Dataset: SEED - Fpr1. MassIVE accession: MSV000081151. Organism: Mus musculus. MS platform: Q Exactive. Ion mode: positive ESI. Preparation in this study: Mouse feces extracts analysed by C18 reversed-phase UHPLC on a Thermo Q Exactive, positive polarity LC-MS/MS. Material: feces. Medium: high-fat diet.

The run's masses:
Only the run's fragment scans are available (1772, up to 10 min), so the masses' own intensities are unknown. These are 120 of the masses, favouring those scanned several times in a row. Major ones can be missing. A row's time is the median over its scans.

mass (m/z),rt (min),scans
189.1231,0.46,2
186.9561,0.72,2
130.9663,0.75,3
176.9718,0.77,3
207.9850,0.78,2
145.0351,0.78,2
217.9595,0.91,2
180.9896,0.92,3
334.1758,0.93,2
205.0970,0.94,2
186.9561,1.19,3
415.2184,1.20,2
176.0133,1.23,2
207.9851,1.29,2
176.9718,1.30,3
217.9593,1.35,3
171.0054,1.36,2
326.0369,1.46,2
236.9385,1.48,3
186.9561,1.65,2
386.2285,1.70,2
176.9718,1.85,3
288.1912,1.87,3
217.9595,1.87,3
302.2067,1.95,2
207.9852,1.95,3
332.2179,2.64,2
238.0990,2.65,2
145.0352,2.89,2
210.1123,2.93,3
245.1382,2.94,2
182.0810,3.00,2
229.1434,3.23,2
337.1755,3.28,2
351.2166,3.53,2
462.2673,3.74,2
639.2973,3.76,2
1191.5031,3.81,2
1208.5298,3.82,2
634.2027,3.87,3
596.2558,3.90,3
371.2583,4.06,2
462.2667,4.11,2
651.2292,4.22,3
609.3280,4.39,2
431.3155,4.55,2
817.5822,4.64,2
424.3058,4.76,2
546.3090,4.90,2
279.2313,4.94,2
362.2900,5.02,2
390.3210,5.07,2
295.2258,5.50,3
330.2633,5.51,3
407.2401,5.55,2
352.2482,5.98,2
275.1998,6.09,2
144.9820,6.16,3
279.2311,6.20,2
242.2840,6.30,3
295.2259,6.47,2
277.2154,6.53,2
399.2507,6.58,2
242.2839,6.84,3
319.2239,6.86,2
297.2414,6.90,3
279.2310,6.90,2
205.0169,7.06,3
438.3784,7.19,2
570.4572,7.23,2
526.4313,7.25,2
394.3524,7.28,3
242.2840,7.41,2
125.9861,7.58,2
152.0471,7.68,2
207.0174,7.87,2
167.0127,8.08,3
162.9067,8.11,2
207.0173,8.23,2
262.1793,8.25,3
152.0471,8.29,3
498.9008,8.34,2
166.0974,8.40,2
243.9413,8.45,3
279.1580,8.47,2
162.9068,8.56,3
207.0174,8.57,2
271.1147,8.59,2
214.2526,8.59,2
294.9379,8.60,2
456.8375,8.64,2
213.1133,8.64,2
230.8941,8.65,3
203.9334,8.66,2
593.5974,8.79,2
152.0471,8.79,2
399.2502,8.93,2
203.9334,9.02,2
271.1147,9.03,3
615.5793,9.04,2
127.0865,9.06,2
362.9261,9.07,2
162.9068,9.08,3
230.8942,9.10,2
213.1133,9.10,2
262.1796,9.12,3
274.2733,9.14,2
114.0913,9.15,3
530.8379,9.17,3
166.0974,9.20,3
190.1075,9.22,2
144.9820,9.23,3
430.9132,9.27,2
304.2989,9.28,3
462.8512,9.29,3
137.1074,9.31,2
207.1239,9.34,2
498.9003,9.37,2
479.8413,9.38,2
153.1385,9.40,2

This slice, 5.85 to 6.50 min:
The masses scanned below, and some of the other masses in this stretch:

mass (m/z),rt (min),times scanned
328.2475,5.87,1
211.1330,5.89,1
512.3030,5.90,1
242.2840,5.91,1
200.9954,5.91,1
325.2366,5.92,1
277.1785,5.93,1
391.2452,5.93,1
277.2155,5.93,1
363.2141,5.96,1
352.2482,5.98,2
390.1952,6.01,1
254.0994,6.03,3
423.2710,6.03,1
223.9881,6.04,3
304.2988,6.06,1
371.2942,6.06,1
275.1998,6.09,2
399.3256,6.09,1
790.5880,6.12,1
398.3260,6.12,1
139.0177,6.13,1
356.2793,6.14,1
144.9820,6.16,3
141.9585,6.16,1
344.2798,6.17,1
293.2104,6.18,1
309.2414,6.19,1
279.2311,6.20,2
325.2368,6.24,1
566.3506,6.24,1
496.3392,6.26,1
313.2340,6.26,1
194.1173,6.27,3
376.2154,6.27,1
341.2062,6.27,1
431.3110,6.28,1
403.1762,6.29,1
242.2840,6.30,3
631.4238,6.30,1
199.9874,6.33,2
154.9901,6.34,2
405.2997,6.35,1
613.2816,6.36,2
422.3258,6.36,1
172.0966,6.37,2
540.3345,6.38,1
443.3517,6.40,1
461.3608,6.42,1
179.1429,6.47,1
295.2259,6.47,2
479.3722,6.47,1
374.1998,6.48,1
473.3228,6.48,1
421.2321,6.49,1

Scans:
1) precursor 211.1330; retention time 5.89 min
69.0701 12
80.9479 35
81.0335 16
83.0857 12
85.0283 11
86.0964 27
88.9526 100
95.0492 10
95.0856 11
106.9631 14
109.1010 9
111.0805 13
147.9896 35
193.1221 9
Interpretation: Low-mass fragments fit 111.0805 C7H11O+, 109.1010 C8H13+, 95.0856 C7H11+, 95.0492 C6H7O+, 86.0964 C5H12N+, 85.0283 C4H5O2+, 83.0857 C6H11+, 81.0335 C5H5O+, 69.0701 C5H9+. Often a marker: 86.0964 (leucine or isoleucine immonium); isomers are possible.

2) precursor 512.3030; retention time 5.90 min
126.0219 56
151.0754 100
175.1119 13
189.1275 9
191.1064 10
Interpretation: Likely formula C27H45NO6S ([M+H]+, ion C27H46NO6S+). Estimated probability 0.84.
Chance of each structure for C27H45NO6S [M+H]+:
17% Cc1c(O)cc2c(c1C)OC(C)(CCCC(C)CCCC(C)CCC(=O)NCCS(=O)(=O)O)CC2 (in silico)
83% other
Peaks:
m/z 126.0219 C2H8NO3S+
m/z 151.0754 C9H11O2+
m/z 175.1119 C12H15O+
m/z 189.1275 C13H17O+
m/z 191.1064 C12H15O2+

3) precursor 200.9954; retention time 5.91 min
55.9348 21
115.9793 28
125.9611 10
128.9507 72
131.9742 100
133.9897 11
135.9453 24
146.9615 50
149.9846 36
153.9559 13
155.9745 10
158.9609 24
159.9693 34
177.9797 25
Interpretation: Reads as inorganic or metal-containing ion. Estimated probability 0.80.

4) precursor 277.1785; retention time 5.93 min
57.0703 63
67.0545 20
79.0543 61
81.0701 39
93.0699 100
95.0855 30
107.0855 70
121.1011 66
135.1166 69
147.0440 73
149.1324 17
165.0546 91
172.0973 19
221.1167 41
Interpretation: [M+H]+ of C17H24O3; best candidate, uncertain: 3,5-Di-tert-butyl-4-hydroxycinnamic acid, (E)-, CC(C)(C)c1cc(C=CC(=O)O)cc(C(C)(C)C)c1O. Estimated probability 0.61.
Chance of each structure for C17H24O3 [M+H]+:
61% 3,5-Di-tert-butyl-4-hydroxycinnamic acid, (E)-, CC(C)(C)c1cc(C=CC(=O)O)cc(C(C)(C)C)c1O
4% 3-(3,5-ditert-butyl-2-hydroxyphenyl)prop-2-enoic acid, CC(C)(C)c1cc(C=CC(=O)O)c(O)c(C(C)(C)C)c1
3% 6,8-ditert-butyl-2-hydroxy-2,3-dihydrochromen-4-one, CC(C)(C)c1cc2c(c(C(C)(C)C)c1)OC(O)CC2=O
32% other
Peaks:
m/z 57.0703 C4H9+
m/z 67.0545 C5H7+
m/z 79.0543 C6H7+
m/z 81.0701 C6H9+
m/z 93.0699 C7H9+
m/z 95.0855 C7H11+
m/z 107.0855 C8H11+
m/z 121.1011 C9H13+
m/z 135.1166 C10H15+
m/z 147.0440 C9H7O2+
m/z 149.1324 C11H17+
m/z 165.0546 C9H9O3+
m/z 221.1167 C13H17O3+

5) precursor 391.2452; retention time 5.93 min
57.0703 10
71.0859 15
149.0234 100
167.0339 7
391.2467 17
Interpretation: Ion formula probably C21H36NaO5+. Another ion of the same compound would help confirm this. Estimated probability 0.76.
Peaks:
m/z 57.0703 C4H9+
m/z 71.0859 C5H11+
m/z 149.0234 C8H5O3+
m/z 167.0339 C8H7O4+
m/z 391.2467 C21H36NaO5+ precursor

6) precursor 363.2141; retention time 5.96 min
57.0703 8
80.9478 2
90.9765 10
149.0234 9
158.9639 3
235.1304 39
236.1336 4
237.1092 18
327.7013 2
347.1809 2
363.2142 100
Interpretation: Likely formula C19H32O5 ([M+Na]+, ion C19H32NaO5+). A better scan would help confirm this. Estimated probability 0.80.
Peaks:
m/z 57.0703 C4H9+
m/z 149.0234 C8H5O3+
m/z 235.1304 C12H20NaO3+
m/z 237.1092 C11H18NaO4+
m/z 363.2142 C19H32NaO5+ precursor

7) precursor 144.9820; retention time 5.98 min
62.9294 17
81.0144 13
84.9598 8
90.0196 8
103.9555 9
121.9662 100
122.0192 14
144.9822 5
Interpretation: Reads as inorganic or metal-containing ion. Estimated probability 0.80.

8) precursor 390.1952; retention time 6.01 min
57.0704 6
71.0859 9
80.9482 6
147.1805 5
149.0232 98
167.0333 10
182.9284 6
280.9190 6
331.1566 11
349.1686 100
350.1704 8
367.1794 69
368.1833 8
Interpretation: Low-mass fragments fit 71.0859 C5H11+, 57.0704 C4H9+.

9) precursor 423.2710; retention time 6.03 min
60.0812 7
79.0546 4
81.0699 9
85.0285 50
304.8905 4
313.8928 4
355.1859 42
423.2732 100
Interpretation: Low-mass fragments fit 85.0285 C4H5O2+, 81.0699 C6H9+, 79.0546 C6H7+, 60.0812 C3H10N+. Often a marker: 85.0285 (the acylcarnitine marker); isomers are possible.

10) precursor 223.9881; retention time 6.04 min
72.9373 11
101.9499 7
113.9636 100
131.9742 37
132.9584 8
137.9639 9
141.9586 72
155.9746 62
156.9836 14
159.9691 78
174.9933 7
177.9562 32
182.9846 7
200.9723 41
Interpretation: Reads as inorganic or metal-containing ion. Estimated probability 0.80.

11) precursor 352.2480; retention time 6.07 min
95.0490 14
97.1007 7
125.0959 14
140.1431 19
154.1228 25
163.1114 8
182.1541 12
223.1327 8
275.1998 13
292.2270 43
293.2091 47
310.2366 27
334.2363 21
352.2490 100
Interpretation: Ion formula C20H34NO4+; adduct and structure open. Estimated probability 0.99.
Peaks:
m/z 95.0490 C6H7O+
m/z 97.1007 C7H13+
m/z 125.0959 C8H13O+
m/z 140.1431 C9H18N+
m/z 154.1228 C9H16NO+
m/z 163.1114 C11H15O+
m/z 182.1541 C11H20NO+
m/z 223.1327 C13H19O3+
m/z 275.1998 C18H27O2+
m/z 292.2270 C18H30NO2+
m/z 310.2366 C18H32NO3+
m/z 334.2363 C20H32NO3+
m/z 352.2490 C20H34NO4+ precursor

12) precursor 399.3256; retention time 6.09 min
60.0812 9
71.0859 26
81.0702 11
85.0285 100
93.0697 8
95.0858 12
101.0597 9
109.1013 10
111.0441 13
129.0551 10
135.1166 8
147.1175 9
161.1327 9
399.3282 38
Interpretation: Ion formula probably C27H43O2+. Estimated probability 0.76.
Chance of each structure:
7% Calcitriol, C=C1C(=CC=C2CCCC3(C)C2CCC3C(C)CCCC(C)(C)O)CC(O)CC1O as [M+H-H2O]+
6% CCCC=C(C)C1CCC2C3CC=C4CC(OC(C)=O)CCC4(C)C3CCC12C as [M+H]+
6% CC(C)CCCC(C)C1CCC2C3CC=C4CC(=O)C(=O)CC4(C)C3CCC12C as [M+H]+
5% C#CC1(O)CCC2C(=CCC3C2CCC2(C)C(C(C)CCC(C)(C)O)CCC32)C1 as [M+H]+
5% CC(CC#CC(C)(C)O)C1CCC2C3CC=C4CC(O)CCC4(C)C3CCC12C as [M+H]+
71% other
Peaks:
m/z 71.0859 C5H11+
m/z 81.0702 C6H9+
m/z 85.0285 C4H5O2+
m/z 93.0697 C7H9+
m/z 95.0858 C7H11+
m/z 101.0597 C5H9O2+
m/z 109.1013 C8H13+
m/z 111.0441 C6H7O2+
m/z 135.1166 C10H15+
m/z 147.1175 C11H15+
m/z 161.1327 C12H17+
m/z 399.3282 C27H43O2+ precursor

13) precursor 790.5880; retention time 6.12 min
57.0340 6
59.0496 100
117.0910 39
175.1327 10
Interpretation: Likely CC(O)COC(C)COC(C)COC(C)COC(C)COC(C)COC(C)COC(C)COC(C)COC(C)COC(C)COC(C)COC(C)CO (C39H80O14, [M+NH4]+). Estimated probability 0.77. Likely class: Organooxygen compounds.
Chance of each structure for C39H80O14 [M+NH4]+:
77% CC(O)COC(C)COC(C)COC(C)COC(C)COC(C)COC(C)COC(C)COC(C)COC(C)COC(C)COC(C)COC(C)CO
23% other
Peaks:
m/z 57.0340 C3H5O+
m/z 59.0496 C3H7O+
m/z 117.0910 C6H13O2+
m/z 175.1327 C9H19O3+

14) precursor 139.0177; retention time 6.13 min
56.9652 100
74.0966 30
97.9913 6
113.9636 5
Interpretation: Reads as inorganic or metal-containing ion. Estimated probability 0.80.

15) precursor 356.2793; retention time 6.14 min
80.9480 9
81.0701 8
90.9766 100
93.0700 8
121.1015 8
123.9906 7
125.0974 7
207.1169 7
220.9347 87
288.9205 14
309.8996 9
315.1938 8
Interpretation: Ion formula C20H38NO4+; adduct and structure open. A better scan would help confirm this. Some main peaks are unassigned, so the spectrum may be mixed.

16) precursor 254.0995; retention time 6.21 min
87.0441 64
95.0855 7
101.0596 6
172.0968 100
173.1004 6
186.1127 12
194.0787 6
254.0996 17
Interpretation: [M+Na]+ of C10H17NO5; best candidate, uncertain: 2-[acetyl(2-acetyloxyethyl)amino]ethyl acetate, CC(=O)OCCN(CCOC(C)=O)C(C)=O. Estimated probability 0.64. Likely class: Carboxylic acids and derivatives.
Chance of each structure for C10H17NO5 [M+Na]+:
64% 2-[acetyl(2-acetyloxyethyl)amino]ethyl acetate, CC(=O)OCCN(CCOC(C)=O)C(C)=O
36% other
Peaks:
m/z 87.0441 C4H7O2+
m/z 95.0855 C7H11+
m/z 101.0596 C5H9O2+
m/z 172.0968 C8H14NO3+
m/z 186.1127 C9H16NO3+
m/z 194.0787 C8H13NNaO3+
m/z 254.0996 C10H17NNaO5+ precursor

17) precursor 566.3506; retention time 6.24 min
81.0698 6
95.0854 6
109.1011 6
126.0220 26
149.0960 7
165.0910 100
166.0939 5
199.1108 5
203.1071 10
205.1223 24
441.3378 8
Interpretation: Ion formula probably C31H52NO6S+. Estimated probability 0.80.
Peaks:
m/z 81.0698 C6H9+
m/z 95.0854 C7H11+
m/z 109.1011 C8H13+
m/z 126.0220 C2H8NO3S+
m/z 149.0960 C10H13O+
m/z 165.0910 C10H13O2+
m/z 199.1108 C14H15O+
m/z 203.1071 C13H15O2+
m/z 205.1223 C13H17O2+
m/z 441.3378 C29H45O3+

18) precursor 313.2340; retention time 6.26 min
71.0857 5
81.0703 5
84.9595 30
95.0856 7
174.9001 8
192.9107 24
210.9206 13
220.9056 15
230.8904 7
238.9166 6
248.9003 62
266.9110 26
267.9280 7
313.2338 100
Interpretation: Ion formula probably C16H34NaO4+. Another ion of the same compound would help confirm this. Some main peaks are unassigned, so the spectrum may be mixed.

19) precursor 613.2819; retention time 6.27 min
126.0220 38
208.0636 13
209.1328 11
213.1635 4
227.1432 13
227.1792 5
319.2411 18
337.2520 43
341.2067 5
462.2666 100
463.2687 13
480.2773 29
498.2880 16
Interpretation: Ion formula C26H49N2O10S2+; adduct and structure open.

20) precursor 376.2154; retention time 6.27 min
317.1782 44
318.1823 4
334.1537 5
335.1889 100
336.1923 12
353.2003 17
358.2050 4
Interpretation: Ranked ion formulas (unconfirmed): C18H34NO5S+, score 0.23.

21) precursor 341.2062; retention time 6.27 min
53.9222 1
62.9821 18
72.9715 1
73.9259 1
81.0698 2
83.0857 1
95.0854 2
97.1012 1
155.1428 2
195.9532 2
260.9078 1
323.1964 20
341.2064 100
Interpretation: Ion formula probably C17H29N2O5+. This spectrum alone may not be enough to confirm it. Estimated probability 0.51.
Peaks:
m/z 81.0698 C6H9+
m/z 83.0857 C6H11+
m/z 95.0854 C7H11+
m/z 97.1012 C7H13+
m/z 155.1428 C10H19O+
m/z 323.1964 C17H27N2O4+
m/z 341.2064 C17H29N2O5+ precursor

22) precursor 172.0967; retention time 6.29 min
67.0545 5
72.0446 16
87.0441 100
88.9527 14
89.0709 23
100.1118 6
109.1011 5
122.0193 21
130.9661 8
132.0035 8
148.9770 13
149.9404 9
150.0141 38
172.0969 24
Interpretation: Ion formula probably C8H14NO3+. Estimated probability 0.72.
Peaks:
m/z 67.0545 C5H7+
m/z 72.0446 C3H6NO+
m/z 87.0441 C4H7O2+
m/z 100.1118 C6H14N+
m/z 172.0969 C8H14NO3+ precursor

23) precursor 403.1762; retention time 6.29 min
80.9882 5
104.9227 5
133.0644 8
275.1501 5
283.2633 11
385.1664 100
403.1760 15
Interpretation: Mass differences fit H2O to 385.1664. Ranked ion formulas (unconfirmed): C23H23N4O3+, score 0.62. The first would be C23H22N4O3 as [M+H]+. Assuming C23H23N4O3+: peaks explained: 385.1664 C23H21N4O2+, 133.0644 C9H9O+.

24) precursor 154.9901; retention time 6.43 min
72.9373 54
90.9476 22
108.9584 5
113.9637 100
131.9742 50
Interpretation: Reads as inorganic or metal-containing ion. Estimated probability 0.80.

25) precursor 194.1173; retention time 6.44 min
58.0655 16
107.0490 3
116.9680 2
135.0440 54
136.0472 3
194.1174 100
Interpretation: [M]+ of C11H16NO2; best candidate, uncertain: (4-carboxyphenyl)methyl-trimethylazanium, C[N+](C)(C)Cc1ccc(C(=O)O)cc1. Estimated probability 0.58.
Chance of each structure for C11H16NO2 [M]+:
58% (4-carboxyphenyl)methyl-trimethylazanium, C[N+](C)(C)Cc1ccc(C(=O)O)cc1
6% (3-carboxyphenyl)methyl-trimethylazanium, C[N+](C)(C)Cc1cccc(C(=O)O)c1
36% other
Peaks:
m/z 58.0655 C3H8N+
m/z 107.0490 C7H7O+
m/z 135.0440 C8H7O2+
m/z 194.1174 C11H16NO2+ precursor

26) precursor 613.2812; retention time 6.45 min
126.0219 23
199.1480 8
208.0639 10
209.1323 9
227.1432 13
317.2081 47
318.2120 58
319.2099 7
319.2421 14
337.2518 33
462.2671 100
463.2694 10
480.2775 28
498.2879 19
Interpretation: Ion formula C26H49N2O10S2+; adduct and structure open. Estimated probability 0.91. Likely class: Steroids and steroid derivatives.
Peaks:
m/z 126.0219 C2H8NO3S+
m/z 199.1480 C15H19+
m/z 208.0639 C7H14NO4S+
m/z 227.1432 C16H19O+
m/z 318.2120 C19H30N2S+•

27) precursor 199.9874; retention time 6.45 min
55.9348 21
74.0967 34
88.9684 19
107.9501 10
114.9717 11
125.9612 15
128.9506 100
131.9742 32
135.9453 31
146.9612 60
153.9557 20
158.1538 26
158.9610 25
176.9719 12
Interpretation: Reads as inorganic or metal-containing ion. Estimated probability 0.80.

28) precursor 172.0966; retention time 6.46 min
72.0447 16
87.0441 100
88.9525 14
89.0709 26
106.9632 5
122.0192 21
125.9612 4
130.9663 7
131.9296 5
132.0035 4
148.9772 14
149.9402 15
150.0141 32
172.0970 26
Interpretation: Ion formula probably C8H14NO3+.

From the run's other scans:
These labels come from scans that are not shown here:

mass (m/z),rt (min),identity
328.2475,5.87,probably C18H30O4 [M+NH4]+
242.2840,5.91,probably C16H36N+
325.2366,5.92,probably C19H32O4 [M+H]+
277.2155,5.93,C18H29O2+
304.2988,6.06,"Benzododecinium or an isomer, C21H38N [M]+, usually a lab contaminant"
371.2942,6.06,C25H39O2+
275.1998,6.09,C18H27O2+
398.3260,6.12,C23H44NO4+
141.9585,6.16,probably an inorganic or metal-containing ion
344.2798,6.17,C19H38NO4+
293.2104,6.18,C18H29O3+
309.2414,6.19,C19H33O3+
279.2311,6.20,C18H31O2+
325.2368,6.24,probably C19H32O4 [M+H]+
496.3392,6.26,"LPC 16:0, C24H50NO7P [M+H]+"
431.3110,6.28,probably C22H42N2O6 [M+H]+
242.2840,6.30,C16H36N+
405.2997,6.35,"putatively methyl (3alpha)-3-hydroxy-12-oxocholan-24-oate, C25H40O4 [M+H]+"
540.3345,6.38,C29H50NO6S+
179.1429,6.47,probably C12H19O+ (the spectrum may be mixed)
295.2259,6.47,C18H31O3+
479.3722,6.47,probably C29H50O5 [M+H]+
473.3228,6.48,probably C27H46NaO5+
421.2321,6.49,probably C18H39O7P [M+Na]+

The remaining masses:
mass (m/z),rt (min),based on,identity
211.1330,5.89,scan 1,unknown
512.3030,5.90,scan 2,probably C27H45NO6S [M+H]+
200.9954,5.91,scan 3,probably an inorganic or metal-containing ion
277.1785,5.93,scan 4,"tentatively 3,5-Di-tert-butyl-4-hydroxycinnamic acid, (E)-, C17H24O3 [M+H]+, usually a lab contaminant"
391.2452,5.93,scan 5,tentatively C21H36NaO5+
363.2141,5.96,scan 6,probably C19H32O5 [M+Na]+
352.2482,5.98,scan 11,C20H34NO4+
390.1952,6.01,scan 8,unknown
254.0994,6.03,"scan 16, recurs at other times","tentatively 2-[acetyl(2-acetyloxyethyl)amino]ethyl acetate, C10H17NO5 [M+Na]+, usually a lab contaminant (perhaps background, or a peak's tail)"
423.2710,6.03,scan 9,unknown
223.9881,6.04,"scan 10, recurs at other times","probably an inorganic or metal-containing ion (perhaps background, or a peak's tail)"
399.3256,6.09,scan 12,tentatively C27H43O2+
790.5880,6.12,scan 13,"likely CC(O)COC(C)COC(C)COC(C)COC(C)COC(C)COC(C)COC(C)COC(C)COC(C)COC(C)COC(C)COC(C)CO, C39H80O14 [M+NH4]+, usually a lab contaminant"
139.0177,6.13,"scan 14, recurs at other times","probably an inorganic or metal-containing ion (perhaps background, or a peak's tail)"
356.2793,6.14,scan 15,probably C20H38NO4+ (the spectrum may be mixed)
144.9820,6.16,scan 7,probably an inorganic or metal-containing ion
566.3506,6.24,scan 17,tentatively C31H52NO6S+
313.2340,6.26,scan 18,tentatively C16H34NaO4+ (the spectrum may be mixed)
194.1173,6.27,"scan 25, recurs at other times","tentatively (4-carboxyphenyl)methyl-trimethylazanium, C11H16NO2 [M]+, usually a lab contaminant (perhaps background, or a peak's tail)"
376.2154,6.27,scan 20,unknown
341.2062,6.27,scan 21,tentatively C17H29N2O5+
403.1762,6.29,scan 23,unknown
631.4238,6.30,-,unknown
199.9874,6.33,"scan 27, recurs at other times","probably an inorganic or metal-containing ion (perhaps background, or a peak's tail)"
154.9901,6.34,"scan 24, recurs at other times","probably an inorganic or metal-containing ion (perhaps background, or a peak's tail)"
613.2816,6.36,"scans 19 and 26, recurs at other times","probably C26H49N2O10S2+ (perhaps background, or a peak's tail)"
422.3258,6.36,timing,probably [M+NH4]+ of the molecule that gives 405.2997 (C25H40O4)
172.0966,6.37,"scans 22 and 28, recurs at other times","tentatively C8H14NO3+ (perhaps background, or a peak's tail)"
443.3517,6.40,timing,probably [M+H-2H2O]+ of the molecule that gives 479.3722 (C29H50O5)
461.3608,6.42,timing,probably [M+H-H2O]+ of the molecule that gives 479.3722 (C29H50O5)
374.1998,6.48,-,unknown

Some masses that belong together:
- At 6.35 min, 2 masses probably come from one molecule, putatively methyl (3alpha)-3-hydroxy-12-oxocholan-24-oate (C25H40O4): 405.2997 [M+H]+ and 422.3258 [M+NH4]+.
- At 6.47 min, 3 masses probably come from one molecule, C29H50O5: 479.3722 [M+H]+, 461.3608 [M+H-H2O]+ and 443.3517 [M+H-2H2O]+.